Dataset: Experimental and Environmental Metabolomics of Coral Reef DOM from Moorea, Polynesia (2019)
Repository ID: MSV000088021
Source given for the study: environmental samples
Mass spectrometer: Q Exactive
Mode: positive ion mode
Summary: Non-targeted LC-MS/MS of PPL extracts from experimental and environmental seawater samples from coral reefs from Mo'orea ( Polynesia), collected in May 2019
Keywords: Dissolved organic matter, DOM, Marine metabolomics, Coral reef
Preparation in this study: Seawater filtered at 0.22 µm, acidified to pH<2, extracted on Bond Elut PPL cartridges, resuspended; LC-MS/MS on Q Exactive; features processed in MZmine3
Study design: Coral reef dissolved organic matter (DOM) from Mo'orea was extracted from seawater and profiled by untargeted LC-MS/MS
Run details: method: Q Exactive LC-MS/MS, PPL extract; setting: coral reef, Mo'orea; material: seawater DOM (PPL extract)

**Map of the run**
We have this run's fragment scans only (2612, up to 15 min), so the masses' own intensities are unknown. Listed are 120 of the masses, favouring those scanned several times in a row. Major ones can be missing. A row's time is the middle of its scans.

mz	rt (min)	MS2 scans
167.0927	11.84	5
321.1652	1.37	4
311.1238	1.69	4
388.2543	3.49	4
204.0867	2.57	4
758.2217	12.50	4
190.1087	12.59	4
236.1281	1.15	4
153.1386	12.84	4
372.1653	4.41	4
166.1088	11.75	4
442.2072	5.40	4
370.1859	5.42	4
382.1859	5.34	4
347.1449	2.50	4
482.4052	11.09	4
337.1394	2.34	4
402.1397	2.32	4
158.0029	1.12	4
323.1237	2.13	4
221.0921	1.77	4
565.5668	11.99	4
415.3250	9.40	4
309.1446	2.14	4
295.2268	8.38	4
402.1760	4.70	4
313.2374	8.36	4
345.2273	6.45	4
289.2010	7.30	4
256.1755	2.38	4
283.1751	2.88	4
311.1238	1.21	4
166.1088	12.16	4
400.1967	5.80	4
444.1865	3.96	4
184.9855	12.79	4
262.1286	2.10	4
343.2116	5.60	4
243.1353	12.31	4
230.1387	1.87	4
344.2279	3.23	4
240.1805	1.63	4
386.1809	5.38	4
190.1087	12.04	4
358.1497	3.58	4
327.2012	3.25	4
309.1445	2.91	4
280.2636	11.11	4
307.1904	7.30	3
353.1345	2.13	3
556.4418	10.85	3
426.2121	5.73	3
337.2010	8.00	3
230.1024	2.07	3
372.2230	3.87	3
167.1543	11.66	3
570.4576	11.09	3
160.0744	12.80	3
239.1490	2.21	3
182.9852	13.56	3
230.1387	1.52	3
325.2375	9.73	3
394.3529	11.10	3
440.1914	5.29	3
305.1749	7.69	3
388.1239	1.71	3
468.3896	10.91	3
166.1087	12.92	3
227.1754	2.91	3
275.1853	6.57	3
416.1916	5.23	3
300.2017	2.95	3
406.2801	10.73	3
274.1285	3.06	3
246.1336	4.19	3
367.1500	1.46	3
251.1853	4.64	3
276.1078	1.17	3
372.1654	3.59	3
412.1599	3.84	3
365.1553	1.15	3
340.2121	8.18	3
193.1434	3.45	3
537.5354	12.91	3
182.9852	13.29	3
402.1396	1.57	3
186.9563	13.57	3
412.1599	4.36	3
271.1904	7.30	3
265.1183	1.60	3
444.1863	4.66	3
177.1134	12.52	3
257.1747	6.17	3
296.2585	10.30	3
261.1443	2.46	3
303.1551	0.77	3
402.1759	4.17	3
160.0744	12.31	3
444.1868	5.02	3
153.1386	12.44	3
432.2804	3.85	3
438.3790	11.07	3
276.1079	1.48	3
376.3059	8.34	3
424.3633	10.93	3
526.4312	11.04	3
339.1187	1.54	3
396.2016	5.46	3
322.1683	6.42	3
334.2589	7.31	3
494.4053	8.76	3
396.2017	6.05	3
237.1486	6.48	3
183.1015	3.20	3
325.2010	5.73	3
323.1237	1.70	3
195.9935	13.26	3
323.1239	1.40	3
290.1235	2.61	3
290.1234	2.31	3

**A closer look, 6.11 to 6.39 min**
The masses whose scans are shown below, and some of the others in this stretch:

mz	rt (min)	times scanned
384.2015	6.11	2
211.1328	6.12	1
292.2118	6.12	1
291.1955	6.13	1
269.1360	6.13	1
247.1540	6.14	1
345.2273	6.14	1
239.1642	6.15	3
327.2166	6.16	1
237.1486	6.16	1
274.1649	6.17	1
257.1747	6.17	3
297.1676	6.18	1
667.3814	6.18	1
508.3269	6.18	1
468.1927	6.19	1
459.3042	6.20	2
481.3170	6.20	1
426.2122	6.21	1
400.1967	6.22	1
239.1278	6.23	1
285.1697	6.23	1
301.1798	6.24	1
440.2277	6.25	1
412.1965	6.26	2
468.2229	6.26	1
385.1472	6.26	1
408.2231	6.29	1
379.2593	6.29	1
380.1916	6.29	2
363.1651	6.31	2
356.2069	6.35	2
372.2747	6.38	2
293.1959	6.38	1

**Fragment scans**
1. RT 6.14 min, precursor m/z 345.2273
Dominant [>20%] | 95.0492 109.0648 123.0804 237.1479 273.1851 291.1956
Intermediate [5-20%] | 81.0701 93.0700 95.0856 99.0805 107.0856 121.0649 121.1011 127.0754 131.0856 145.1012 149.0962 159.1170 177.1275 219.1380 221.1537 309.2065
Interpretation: [M+H]+ of C18H32O6; a weak lead is delta14-9-PhytoF, CCC(O)C=CC(O)C1CC(O)C(CCCCCCCC(=O)O)O1 or something close to it. Estimated probability 0.50.
Ranked candidates for C18H32O6 [M+H]+:
  delta14-9-PhytoF, CCC(O)C=CC(O)C1CC(O)C(CCCCCCCC(=O)O)O1: 0.08
  FA 18:2+4O, CCC(O)C1CC(O)C(C=CC(O)CCCCCCCC(=O)O)O1: 0.05
  delta14-10-PhytoF, CCC(O)C=CC1OC(C(O)CCCCCCCC(=O)O)CC1O: 0.04
  something else: 0.83
Fragment ions:
  81.0701 C6H9+
  93.0700 C7H9+
  95.0492 C6H7O+
  95.0856 C7H11+
  99.0805 C6H11O+
  107.0856 C8H11+
  109.0648 C7H9O+
  121.0649 C8H9O+
  121.1011 C9H13+
  123.0804 C8H11O+
  127.0754 C7H11O2+
  131.0856 C10H11+
  145.1012 C11H13+
  149.0962 C10H13O+
  159.1170 C12H15+
  177.1275 C12H17O+
  273.1851 C18H25O2+
  291.1956 C18H27O3+ (3 H2O lost)
  309.2065 C18H29O4+ (2 H2O lost)

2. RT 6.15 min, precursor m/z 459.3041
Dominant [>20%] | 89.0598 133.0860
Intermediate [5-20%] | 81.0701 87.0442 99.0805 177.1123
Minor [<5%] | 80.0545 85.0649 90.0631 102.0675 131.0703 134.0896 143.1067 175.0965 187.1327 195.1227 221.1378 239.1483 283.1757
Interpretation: Small ions: 133.0860 C6H13O3+, 99.0805 C6H11O+, 89.0598 C4H9O2+, 87.0442 C4H7O2+, 81.0701 C6H9+.

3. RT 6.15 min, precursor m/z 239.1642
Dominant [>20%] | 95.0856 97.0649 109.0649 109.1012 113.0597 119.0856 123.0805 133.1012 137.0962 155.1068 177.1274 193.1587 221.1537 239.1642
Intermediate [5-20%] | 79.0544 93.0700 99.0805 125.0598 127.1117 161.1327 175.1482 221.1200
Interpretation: Composition C14H23O3+; not identified further. Estimated probability 1.00.
Fragment ions:
  79.0544 C6H7+
  93.0700 C7H9+
  95.0856 C7H11+
  97.0649 C6H9O+
  99.0805 C6H11O+
  109.0649 C7H9O+
  109.1012 C8H13+
  113.0597 C6H9O2+
  119.0856 C9H11+
  123.0805 C8H11O+
  125.0598 C7H9O2+
  127.1117 C8H15O+
  133.1012 C10H13+
  137.0962 C9H13O+
  155.1068 C9H15O2+ (C5H8O lost)
  161.1327 C12H17+ (C2H6O3 lost)
  175.1482 C13H19+ (CH2O2 + H2O lost)
  177.1274 C12H17O+ (C2H6O2 lost)
  193.1587 C13H21O+ (CH2O2 lost)
  221.1537 C14H21O2+ (H2O lost)
  239.1642 C14H23O3+ precursor

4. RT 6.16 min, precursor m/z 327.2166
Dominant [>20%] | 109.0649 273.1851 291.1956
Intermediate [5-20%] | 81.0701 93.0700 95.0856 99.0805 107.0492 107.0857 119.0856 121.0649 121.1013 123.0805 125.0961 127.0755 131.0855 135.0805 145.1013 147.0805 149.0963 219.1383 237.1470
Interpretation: Elutes with scan 1, and together they fit one molecule, C18H32O6, as [M+H]+ there and [M+H-H2O]+ here. The ion is then C18H31O5+.
Fragment ions:
  81.0701 C6H9+
  93.0700 C7H9+
  95.0856 C7H11+
  99.0805 C6H11O+
  107.0492 C7H7O+
  107.0857 C8H11+
  109.0649 C7H9O+
  119.0856 C9H11+
  121.0649 C8H9O+
  121.1013 C9H13+
  123.0805 C8H11O+
  125.0961 C8H13O+
  127.0755 C7H11O2+
  131.0855 C10H11+
  135.0805 C9H11O+
  145.1013 C11H13+
  147.0805 C10H11O+
  149.0963 C10H13O+
  273.1851 C18H25O2+ (3 H2O lost)
  291.1956 C18H27O3+ (2 H2O lost)

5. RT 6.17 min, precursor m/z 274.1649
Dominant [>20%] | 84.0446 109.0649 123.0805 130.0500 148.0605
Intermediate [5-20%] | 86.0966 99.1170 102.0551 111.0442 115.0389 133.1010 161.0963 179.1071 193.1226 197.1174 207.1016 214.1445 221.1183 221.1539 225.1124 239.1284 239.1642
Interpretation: [M+H]+ of C13H23NO5; probably Glu-C8:0, CCCCCCCC(=O)NC(CCC(=O)O)C(=O)O or a near isomer. Estimated probability 0.80. Class: Carboxylic acids and derivatives.
Ranked candidates for C13H23NO5 [M+H]+:
  Glu-C8:0, CCCCCCCC(=O)NC(CCC(=O)O)C(=O)O: 0.20
  2-(2-propylpentanoylamino)pentanedioic acid, CCCC(CCC)C(=O)NC(CCC(=O)O)C(=O)O: 0.19
  2-(2-ethylhexanoylamino)pentanedioic acid, CCCCC(CC)C(=O)NC(CCC(=O)O)C(=O)O: 0.05
  something else: 0.56
Fragment ions:
  84.0446 C4H6NO+
  86.0966 C5H12N+
  99.1170 C7H15+
  102.0551 C4H8NO2+
  109.0649 C7H9O+
  111.0442 C6H7O2+
  115.0389 C5H7O3+
  123.0805 C8H11O+
  130.0500 C5H8NO3+
  133.1010 C10H13+
  148.0605 C5H10NO4+
  161.0963 C11H13O+
  179.1071 C11H15O2+
  193.1226 C12H17O2+
  197.1174 C11H17O3+ (C2H7NO2 lost)
  207.1016 C12H15O3+
  214.1445 C11H20NO3+ (C2H4O2 lost)
  221.1183 C13H17O3+ (2 H2O + NH3 lost)
  225.1124 C12H17O4+
  239.1284 C13H19O4+ (H2O + NH3 lost)

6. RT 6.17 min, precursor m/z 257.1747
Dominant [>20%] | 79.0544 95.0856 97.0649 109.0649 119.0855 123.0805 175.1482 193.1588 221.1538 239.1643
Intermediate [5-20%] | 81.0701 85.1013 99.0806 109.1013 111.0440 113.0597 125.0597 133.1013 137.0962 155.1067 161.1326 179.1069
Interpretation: Composition C14H25O4+; not identified further. Estimated probability 1.00.
Fragment ions:
  79.0544 C6H7+
  81.0701 C6H9+
  85.1013 C6H13+
  95.0856 C7H11+
  97.0649 C6H9O+
  99.0806 C6H11O+
  109.0649 C7H9O+
  109.1013 C8H13+
  111.0440 C6H7O2+
  113.0597 C6H9O2+
  119.0855 C9H11+
  123.0805 C8H11O+
  125.0597 C7H9O2+
  133.1013 C10H13+
  137.0962 C9H13O+
  155.1067 C9H15O2+
  161.1326 C12H17+
  175.1482 C13H19+
  179.1069 C11H15O2+
  193.1588 C13H21O+ (CH2O2 + H2O lost)
  221.1538 C14H21O2+ (2 H2O lost)
  239.1643 C14H23O3+ (H2O lost)

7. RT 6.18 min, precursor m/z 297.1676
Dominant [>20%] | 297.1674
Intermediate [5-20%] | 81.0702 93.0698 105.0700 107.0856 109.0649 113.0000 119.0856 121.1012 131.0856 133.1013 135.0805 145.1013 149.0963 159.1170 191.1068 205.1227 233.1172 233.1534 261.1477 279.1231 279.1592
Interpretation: Composition C14H26NaO5+; not identified further. This ion alone may not settle the call. Estimated probability 0.96.
Fragment ions:
  81.0702 C6H9+
  93.0698 C7H9+
  105.0700 C8H9+
  107.0856 C8H11+
  109.0649 C7H9O+
  119.0856 C9H11+
  121.1012 C9H13+
  131.0856 C10H11+
  133.1013 C10H13+
  135.0805 C9H11O+
  145.1013 C11H13+
  149.0963 C10H13O+
  159.1170 C12H15+
  191.1068 C12H15O2+
  205.1227 C13H17O2+
  297.1674 C14H26NaO5+ precursor

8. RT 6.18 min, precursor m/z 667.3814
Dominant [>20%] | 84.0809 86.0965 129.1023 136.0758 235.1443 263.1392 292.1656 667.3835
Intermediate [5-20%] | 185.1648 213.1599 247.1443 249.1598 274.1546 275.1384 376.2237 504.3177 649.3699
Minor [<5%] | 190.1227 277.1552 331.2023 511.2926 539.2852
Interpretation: Likely formula C35H50N6O7 ([M+H]+, ion C35H51N6O7+). Estimated probability 0.81. Class: Carboxylic acids and derivatives.
Fragment ions:
  84.0809 C5H10N+
  86.0965 C5H12N+
  129.1023 C6H13N2O+
  136.0758 C8H10NO+
  185.1648 C10H21N2O+
  213.1599 C11H21N2O2+
  235.1443 C13H19N2O2+
  247.1443 C14H19N2O2+
  249.1598 C14H21N2O2+
  263.1392 C14H19N2O3+
  274.1546 C15H20N3O2+
  275.1384 C15H19N2O3+
  292.1656 C15H22N3O3+
  331.2023 C19H27N2O3+
  376.2237 C20H30N3O4+
  504.3177 C26H42N5O5+
  511.2926 C28H39N4O5+
  539.2852 C29H39N4O6+
  649.3699 C35H49N6O6+ (H2O lost)
  667.3835 C35H51N6O7+ precursor

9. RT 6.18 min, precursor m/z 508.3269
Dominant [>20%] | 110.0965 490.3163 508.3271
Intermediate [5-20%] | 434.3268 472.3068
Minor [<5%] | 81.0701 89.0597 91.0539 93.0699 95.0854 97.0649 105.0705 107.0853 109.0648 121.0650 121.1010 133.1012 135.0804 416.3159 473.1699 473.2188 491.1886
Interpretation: Composition C28H46NO7+; not identified further. Estimated probability 1.00.
Fragment ions:
  81.0701 C6H9+
  93.0699 C7H9+
  109.0648 C7H9O+
  110.0965 C7H12N+
  416.3159 C26H42NO3+ (C2H4O4 lost)
  434.3268 C26H44NO4+ (C2H2O3 lost)
  472.3068 C28H42NO5+ (2 H2O lost)
  490.3163 C28H44NO6+ (H2O lost)
  508.3271 C28H46NO7+ precursor

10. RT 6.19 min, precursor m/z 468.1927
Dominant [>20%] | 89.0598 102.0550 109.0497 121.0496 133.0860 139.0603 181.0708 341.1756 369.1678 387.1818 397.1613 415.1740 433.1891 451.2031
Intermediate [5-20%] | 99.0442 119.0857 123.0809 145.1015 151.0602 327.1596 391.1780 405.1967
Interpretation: Small ions: 151.0602 C5H11O5+, 145.1015 C11H13+, 133.0860 C6H13O3+, 123.0809 C8H11O+, 121.0496 C4H9O4+, 119.0857 C9H11+, 109.0497 C3H9O4+, 102.0550 C4H8NO2+, 99.0442 C5H7O2+, 89.0598 C4H9O2+.

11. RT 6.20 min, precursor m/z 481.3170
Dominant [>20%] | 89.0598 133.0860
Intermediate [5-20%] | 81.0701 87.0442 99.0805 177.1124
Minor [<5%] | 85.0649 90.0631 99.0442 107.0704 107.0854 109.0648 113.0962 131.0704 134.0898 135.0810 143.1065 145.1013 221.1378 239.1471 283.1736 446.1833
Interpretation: Small ions: 133.0860 C6H13O3+, 99.0805 C6H11O+, 89.0598 C4H9O2+, 87.0442 C4H7O2+, 81.0701 C6H9+. Ranked ion formulas (unconfirmed): C27H45O7+ 0.19.

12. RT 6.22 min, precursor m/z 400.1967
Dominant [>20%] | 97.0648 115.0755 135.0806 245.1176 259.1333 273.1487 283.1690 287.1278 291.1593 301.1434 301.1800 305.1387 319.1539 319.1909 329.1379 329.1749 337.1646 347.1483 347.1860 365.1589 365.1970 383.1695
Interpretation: Likely formula C19H26O8 ([M+NH4]+, ion C19H30NO8+). Estimated probability 0.96.
Fragment ions:
  97.0648 C6H9O+
  115.0755 C6H11O2+
  135.0806 C9H11O+
  259.1333 C16H19O3+
  273.1487 C17H21O3+
  287.1278 C17H19O4+
  291.1593 C17H23O4+
  301.1434 C18H21O4+
  305.1387 C17H21O5+
  319.1539 C18H23O5+
  329.1379 C19H21O5+
  337.1646 C18H25O6+ (CH5NO2 lost)
  347.1483 C19H23O6+ (2 H2O + NH3 lost)
  365.1589 C19H25O7+ (H2O + NH3 lost)
  383.1695 C19H27O8+ (NH3 lost)

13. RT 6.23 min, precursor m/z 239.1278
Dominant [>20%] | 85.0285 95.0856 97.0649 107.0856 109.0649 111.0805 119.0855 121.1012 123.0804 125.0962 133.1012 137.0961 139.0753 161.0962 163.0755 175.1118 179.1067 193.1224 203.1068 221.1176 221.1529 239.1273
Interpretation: Likely formula C13H18O4 ([M+H]+, ion C13H19O4+). Estimated probability 0.94.
Fragment ions:
  85.0285 C4H5O2+
  95.0856 C7H11+
  97.0649 C6H9O+
  107.0856 C8H11+
  109.0649 C7H9O+
  111.0805 C7H11O+
  119.0855 C9H11+
  121.1012 C9H13+
  123.0804 C8H11O+
  125.0962 C8H13O+
  133.1012 C10H13+
  137.0961 C9H13O+
  139.0753 C8H11O2+
  161.0962 C11H13O+ (C2H6O3 lost)
  163.0755 C10H11O2+ (C3H8O2 lost)
  175.1118 C12H15O+ (CH2O2 + H2O lost)
  179.1067 C11H15O2+ (C2H4O2 lost)
  193.1224 C12H17O2+ (CH2O2 lost)
  203.1068 C13H15O2+ (2 H2O lost)
  221.1176 C13H17O3+ (H2O lost)
  239.1273 C13H19O4+ precursor

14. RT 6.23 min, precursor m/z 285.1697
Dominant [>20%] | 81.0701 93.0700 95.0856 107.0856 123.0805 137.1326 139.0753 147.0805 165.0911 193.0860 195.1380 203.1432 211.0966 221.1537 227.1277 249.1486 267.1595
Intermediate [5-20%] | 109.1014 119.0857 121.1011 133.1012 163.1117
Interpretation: Likely formula C15H24O5 ([M+H]+, ion C15H25O5+). Estimated probability 0.93.
Fragment ions:
  81.0701 C6H9+
  93.0700 C7H9+
  95.0856 C7H11+
  107.0856 C8H11+
  109.1014 C8H13+
  119.0857 C9H11+
  121.1011 C9H13+
  123.0805 C8H11O+
  133.1012 C10H13+
  137.1326 C10H17+
  139.0753 C8H11O2+
  147.0805 C10H11O+
  163.1117 C11H15O+
  165.0911 C10H13O2+
  195.1380 C12H19O2+ (C3H6O3 lost)
  203.1432 C14H19O+
  211.0966 C11H15O4+ (C4H10O lost)
  221.1537 C14H21O2+ (CH2O2 + H2O lost)
  227.1277 C12H19O4+ (C3H6O lost)
  249.1486 C15H21O3+ (2 H2O lost)
  267.1595 C15H23O4+ (H2O lost)

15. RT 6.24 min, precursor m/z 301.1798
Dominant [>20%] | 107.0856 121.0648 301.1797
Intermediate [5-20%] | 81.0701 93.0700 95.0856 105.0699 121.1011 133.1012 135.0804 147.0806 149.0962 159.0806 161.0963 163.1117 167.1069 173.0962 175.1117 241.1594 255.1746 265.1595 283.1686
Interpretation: Composition C19H25O3+; not identified further. Estimated probability 1.00.
Fragment ions:
  81.0701 C6H9+
  93.0700 C7H9+
  95.0856 C7H11+
  105.0699 C8H9+
  107.0856 C8H11+
  121.0648 C8H9O+
  121.1011 C9H13+
  133.1012 C10H13+
  135.0804 C9H11O+
  147.0806 C10H11O+
  149.0962 C10H13O+
  159.0806 C11H11O+
  161.0963 C11H13O+
  163.1117 C11H15O+
  167.1069 C10H15O2+
  173.0962 C12H13O+
  175.1117 C12H15O+
  241.1594 C17H21O+ (C2H4O2 lost)
  255.1746 C18H23O+ (CH2O2 lost)
  265.1595 C19H21O+ (2 H2O lost)
  283.1686 C19H23O2+ (H2O lost)
  301.1797 C19H25O3+ precursor

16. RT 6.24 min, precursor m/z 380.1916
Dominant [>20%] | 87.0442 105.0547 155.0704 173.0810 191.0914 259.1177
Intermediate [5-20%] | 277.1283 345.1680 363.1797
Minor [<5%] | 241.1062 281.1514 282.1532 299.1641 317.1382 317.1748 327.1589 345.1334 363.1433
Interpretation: Likely CC(O)CC(=O)OC(C)CC(=O)OC(C)CC(=O)OC(C)CC(=O)O (C16H26O9, [M+NH4]+). Estimated probability 0.71. Class: Carboxylic acids and derivatives.
Ranked candidates for C16H26O9 [M+NH4]+:
  CC(O)CC(=O)OC(C)CC(=O)OC(C)CC(=O)OC(C)CC(=O)O: 0.71
  something else: 0.29
Fragment ions:
  87.0442 C4H7O2+
  105.0547 C4H9O3+
  155.0704 C8H11O3+
  173.0810 C8H13O4+
  191.0914 C8H15O5+
  259.1177 C12H19O6+
  277.1283 C12H21O7+

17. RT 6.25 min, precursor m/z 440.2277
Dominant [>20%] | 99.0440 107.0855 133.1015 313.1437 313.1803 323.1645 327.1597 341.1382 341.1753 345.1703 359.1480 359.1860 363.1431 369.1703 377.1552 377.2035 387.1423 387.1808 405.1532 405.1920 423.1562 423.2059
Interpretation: Composition C22H34NO8+; not identified further. Estimated probability 0.99.
Fragment ions:
  99.0440 C5H7O2+
  107.0855 C8H11+
  133.1015 C10H13+
  313.1437 C19H21O4+
  313.1803 C20H25O3+
  323.1645 C21H23O3+
  327.1597 C20H23O4+
  341.1382 C20H21O5+
  341.1753 C21H25O4+
  345.1703 C20H25O5+
  359.1860 C21H27O5+
  363.1431 C19H23O7+
  369.1703 C22H25O5+
  387.1808 C22H27O6+ (2 H2O + NH3 lost)
  405.1920 C22H29O7+ (H2O + NH3 lost)

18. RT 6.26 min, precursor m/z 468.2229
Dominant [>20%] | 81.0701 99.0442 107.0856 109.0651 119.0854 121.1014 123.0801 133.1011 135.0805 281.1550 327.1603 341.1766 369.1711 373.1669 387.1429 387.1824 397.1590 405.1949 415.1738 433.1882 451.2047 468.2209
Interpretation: Composition C23H34NO9+; not identified further.

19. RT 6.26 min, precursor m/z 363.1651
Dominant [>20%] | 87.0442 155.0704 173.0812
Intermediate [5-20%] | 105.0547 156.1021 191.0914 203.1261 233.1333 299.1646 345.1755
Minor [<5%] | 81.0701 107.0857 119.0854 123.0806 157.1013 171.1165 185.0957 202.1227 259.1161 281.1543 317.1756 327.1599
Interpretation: Elutes with scan 16, and together they fit one molecule, C16H26O9, as [M+NH4]+ there and [M+H]+ here. The ion is then C16H27O9+.
Ranked candidates for C16H26O9 [M+H]+:
  CC(O)CC(=O)OC(C)CC(=O)OC(C)CC(=O)OC(C)CC(=O)O: 0.50
  something else: 0.50
Fragment ions:
  81.0701 C6H9+
  87.0442 C4H7O2+
  105.0547 C4H9O3+
  155.0704 C8H11O3+
  173.0812 C8H13O4+
  191.0914 C8H15O5+

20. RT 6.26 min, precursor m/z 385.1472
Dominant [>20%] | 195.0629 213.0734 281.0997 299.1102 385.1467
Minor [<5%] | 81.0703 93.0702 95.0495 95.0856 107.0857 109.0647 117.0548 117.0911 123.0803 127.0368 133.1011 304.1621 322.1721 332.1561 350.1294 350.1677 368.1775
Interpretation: Elutes with scan 16, and together they fit one molecule, C16H26O9, as [M+NH4]+ there and [M+Na]+ here. That would make the ion C16H26NaO9+.
Ranked candidates for C16H26O9 [M+Na]+:
  CC(O)CC(=O)OC(C)CC(=O)OC(C)CC(=O)OC(C)CC(=O)O: 0.46
  CCC(O)C(=O)OC(CC)C(=O)OC(CC)C(=O)OC(CC)C(=O)O: 0.04
  something else: 0.50
Fragment ions:
  81.0703 C6H9+
  93.0702 C7H9+
  95.0495 C6H7O+
  95.0856 C7H11+
  107.0857 C8H11+
  109.0647 C7H9O+
  117.0548 C5H9O3+
  117.0911 C6H13O2+
  123.0803 C8H11O+
  127.0368 C4H8NaO3+
  133.1011 C10H13+
  195.0629 C8H12NaO4+
  213.0734 C8H14NaO5+
  281.0997 C12H18NaO6+
  299.1102 C12H20NaO7+ (C4H6O2 lost)
  385.1467 C16H26NaO9+ precursor

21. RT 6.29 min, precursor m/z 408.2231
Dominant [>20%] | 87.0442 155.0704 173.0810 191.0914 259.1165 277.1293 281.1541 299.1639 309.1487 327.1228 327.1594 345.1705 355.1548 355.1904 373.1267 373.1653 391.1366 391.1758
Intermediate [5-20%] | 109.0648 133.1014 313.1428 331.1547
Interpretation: Composition C18H34NO9+; not identified further. A better scan would help confirm this. Some main peaks are unassigned, so the spectrum may be mixed.

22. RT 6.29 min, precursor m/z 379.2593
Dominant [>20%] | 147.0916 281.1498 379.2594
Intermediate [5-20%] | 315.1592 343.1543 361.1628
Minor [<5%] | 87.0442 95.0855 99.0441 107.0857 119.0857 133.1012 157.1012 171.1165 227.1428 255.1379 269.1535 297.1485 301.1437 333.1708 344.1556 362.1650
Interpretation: Small ions: 171.1165 C13H15+, 157.1012 C12H13+, 147.0916 C9H11N2+, 133.1012 C10H13+, 119.0857 C9H11+, 107.0857 C8H11+, 99.0441 C5H7O2+, 95.0855 C7H11+, 87.0442 C4H7O2+. Ranked ion formulas (unconfirmed): C21H35N2O4+ 0.26.

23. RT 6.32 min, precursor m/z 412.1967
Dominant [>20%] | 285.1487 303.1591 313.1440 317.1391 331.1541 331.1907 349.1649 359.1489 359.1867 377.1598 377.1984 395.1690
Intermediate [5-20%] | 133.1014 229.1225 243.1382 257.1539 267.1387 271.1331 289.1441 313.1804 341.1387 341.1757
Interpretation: Likely formula C20H26O8 ([M+NH4]+, ion C20H30NO8+). Estimated probability 0.96.
Fragment ions:
  133.1014 C10H13+
  229.1225 C15H17O2+
  243.1382 C16H19O2+
  257.1539 C17H21O2+
  267.1387 C18H19O2+
  271.1331 C17H19O3+
  285.1487 C18H21O3+
  289.1441 C17H21O4+
  303.1591 C18H23O4+
  313.1440 C19H21O4+
  317.1391 C18H21O5+
  331.1541 C19H23O5+
  341.1387 C20H21O5+
  349.1649 C19H25O6+ (CH5NO2 lost)
  359.1489 C20H23O6+ (2 H2O + NH3 lost)
  377.1598 C20H25O7+ (H2O + NH3 lost)

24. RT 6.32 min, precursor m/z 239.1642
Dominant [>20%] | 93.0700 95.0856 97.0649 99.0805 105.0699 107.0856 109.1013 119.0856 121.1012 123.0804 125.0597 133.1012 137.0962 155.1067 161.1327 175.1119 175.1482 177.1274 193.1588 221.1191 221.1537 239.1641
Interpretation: Composition C14H23O3+; not identified further. Estimated probability 1.00.
Fragment ions:
  93.0700 C7H9+
  95.0856 C7H11+
  97.0649 C6H9O+
  99.0805 C6H11O+
  105.0699 C8H9+
  107.0856 C8H11+
  109.1013 C8H13+
  119.0856 C9H11+
  121.1012 C9H13+
  123.0804 C8H11O+
  125.0597 C7H9O2+
  133.1012 C10H13+
  137.0962 C9H13O+
  155.1067 C9H15O2+ (C5H8O lost)
  161.1327 C12H17+ (C2H6O3 lost)
  175.1119 C12H15O+
  175.1482 C13H19+ (CH2O2 + H2O lost)
  177.1274 C12H17O+ (C2H6O2 lost)
  193.1588 C13H21O+ (CH2O2 lost)
  221.1537 C14H21O2+ (H2O lost)
  239.1641 C14H23O3+ precursor

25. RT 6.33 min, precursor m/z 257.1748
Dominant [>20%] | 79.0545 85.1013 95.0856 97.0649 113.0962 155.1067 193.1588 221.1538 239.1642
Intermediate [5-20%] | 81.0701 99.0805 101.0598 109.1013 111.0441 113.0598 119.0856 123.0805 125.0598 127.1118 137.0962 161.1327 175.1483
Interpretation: Likely formula C14H24O4 ([M+H]+, ion C14H25O4+). Estimated probability 0.90.
Fragment ions:
  79.0545 C6H7+
  81.0701 C6H9+
  85.1013 C6H13+
  95.0856 C7H11+
  97.0649 C6H9O+
  99.0805 C6H11O+
  101.0598 C5H9O2+
  109.1013 C8H13+
  111.0441 C6H7O2+
  113.0598 C6H9O2+
  113.0962 C7H13O+
  119.0856 C9H11+
  123.0805 C8H11O+
  125.0598 C7H9O2+
  127.1118 C8H15O+
  137.0962 C9H13O+
  155.1067 C9H15O2+
  161.1327 C12H17+
  175.1483 C13H19+
  193.1588 C13H21O+ (CH2O2 + H2O lost)
  221.1538 C14H21O2+ (2 H2O lost)
  239.1642 C14H23O3+ (H2O lost)

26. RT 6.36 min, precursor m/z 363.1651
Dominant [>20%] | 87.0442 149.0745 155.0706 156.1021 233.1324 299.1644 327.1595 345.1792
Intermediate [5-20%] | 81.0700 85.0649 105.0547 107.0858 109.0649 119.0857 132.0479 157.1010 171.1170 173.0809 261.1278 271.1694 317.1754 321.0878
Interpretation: Elutes with scan 16, and together they fit one molecule, C16H26O9, as [M+NH4]+ there and [M+H]+ here. That would make the ion C16H27O9+.

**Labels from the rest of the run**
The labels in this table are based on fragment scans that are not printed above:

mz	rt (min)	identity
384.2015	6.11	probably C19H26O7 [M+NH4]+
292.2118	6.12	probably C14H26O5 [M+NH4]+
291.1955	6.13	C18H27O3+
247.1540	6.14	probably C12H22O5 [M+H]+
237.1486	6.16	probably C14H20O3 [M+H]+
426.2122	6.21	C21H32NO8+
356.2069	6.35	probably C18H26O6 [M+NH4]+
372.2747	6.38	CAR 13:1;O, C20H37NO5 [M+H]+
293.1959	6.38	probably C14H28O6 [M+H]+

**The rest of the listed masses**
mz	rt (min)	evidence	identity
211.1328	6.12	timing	probably [M+H-2H2O]+ of the molecule that gives 247.1540 (C12H22O5)
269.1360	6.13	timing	probably [M+Na]+ of the molecule that gives 247.1540 (C12H22O5)
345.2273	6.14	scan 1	tentatively delta14-9-PhytoF or an isomer, C18H32O6 [M+H]+
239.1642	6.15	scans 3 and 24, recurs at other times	C14H23O3+ (perhaps background, or a peak's tail)
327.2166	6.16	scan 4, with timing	probably [M+H-H2O]+ of the molecule that gives 345.2273 (tentatively delta14-9-PhytoF or an isomer)
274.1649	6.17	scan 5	likely Glu-C8:0 or an isomer, C13H23NO5 [M+H]+
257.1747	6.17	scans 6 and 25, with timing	probably [M+H-H2O]+ of the molecule that gives 292.2118 (C14H26O5)
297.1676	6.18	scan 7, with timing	probably [M+Na]+ of the molecule that gives 292.2118 (C14H26O5)
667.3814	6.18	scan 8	probably C35H50N6O7 [M+H]+
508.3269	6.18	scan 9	C28H46NO7+
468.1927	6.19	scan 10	unlabelled
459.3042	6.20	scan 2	unlabelled
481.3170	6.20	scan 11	unlabelled
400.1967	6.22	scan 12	probably C19H26O8 [M+NH4]+
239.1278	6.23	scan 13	probably C13H18O4 [M+H]+
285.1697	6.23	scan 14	probably C15H24O5 [M+H]+
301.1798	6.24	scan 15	C19H25O3+
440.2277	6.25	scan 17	C22H34NO8+
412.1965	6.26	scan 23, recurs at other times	probably C20H26O8 [M+NH4]+ (perhaps background, or a peak's tail)
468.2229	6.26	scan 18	probably C23H34NO9+
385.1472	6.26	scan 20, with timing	probably [M+Na]+ of the molecule that gives 380.1916 (C16H26O9)
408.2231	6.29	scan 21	probably C18H34NO9+ (the spectrum may be mixed)
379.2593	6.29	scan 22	unlabelled
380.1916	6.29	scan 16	likely CC(O)CC(=O)OC(C)CC(=O)OC(C)CC(=O)OC(C)CC(=O)O, C16H26O9 [M+NH4]+
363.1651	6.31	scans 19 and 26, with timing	probably [M+H]+ of the molecule that gives 380.1916 (C16H26O9)

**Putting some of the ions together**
- At 6.12 min, 3 masses probably come from one molecule, C14H26O5: 292.2118 [M+NH4]+, 297.1676 [M+Na]+ and 257.1747 [M+H-H2O]+.
- At 6.14 min, 3 masses probably come from one molecule, C12H22O5: 247.1540 [M+H]+, 269.1360 [M+Na]+ and 211.1328 [M+H-2H2O]+.
- At 6.14 min, 2 masses probably come from one molecule, tentatively delta14-9-PhytoF or an isomer (C18H32O6): 345.2273 [M+H]+ and 327.2166 [M+H-H2O]+.
- At 6.29 min, 3 masses probably come from one molecule, likely CC(O)CC(=O)OC(C)CC(=O)OC(C)CC(=O)OC(C)CC(=O)O (C16H26O9): 380.1916 [M+NH4]+, 363.1651 [M+H]+ and 385.1472 [M+Na]+.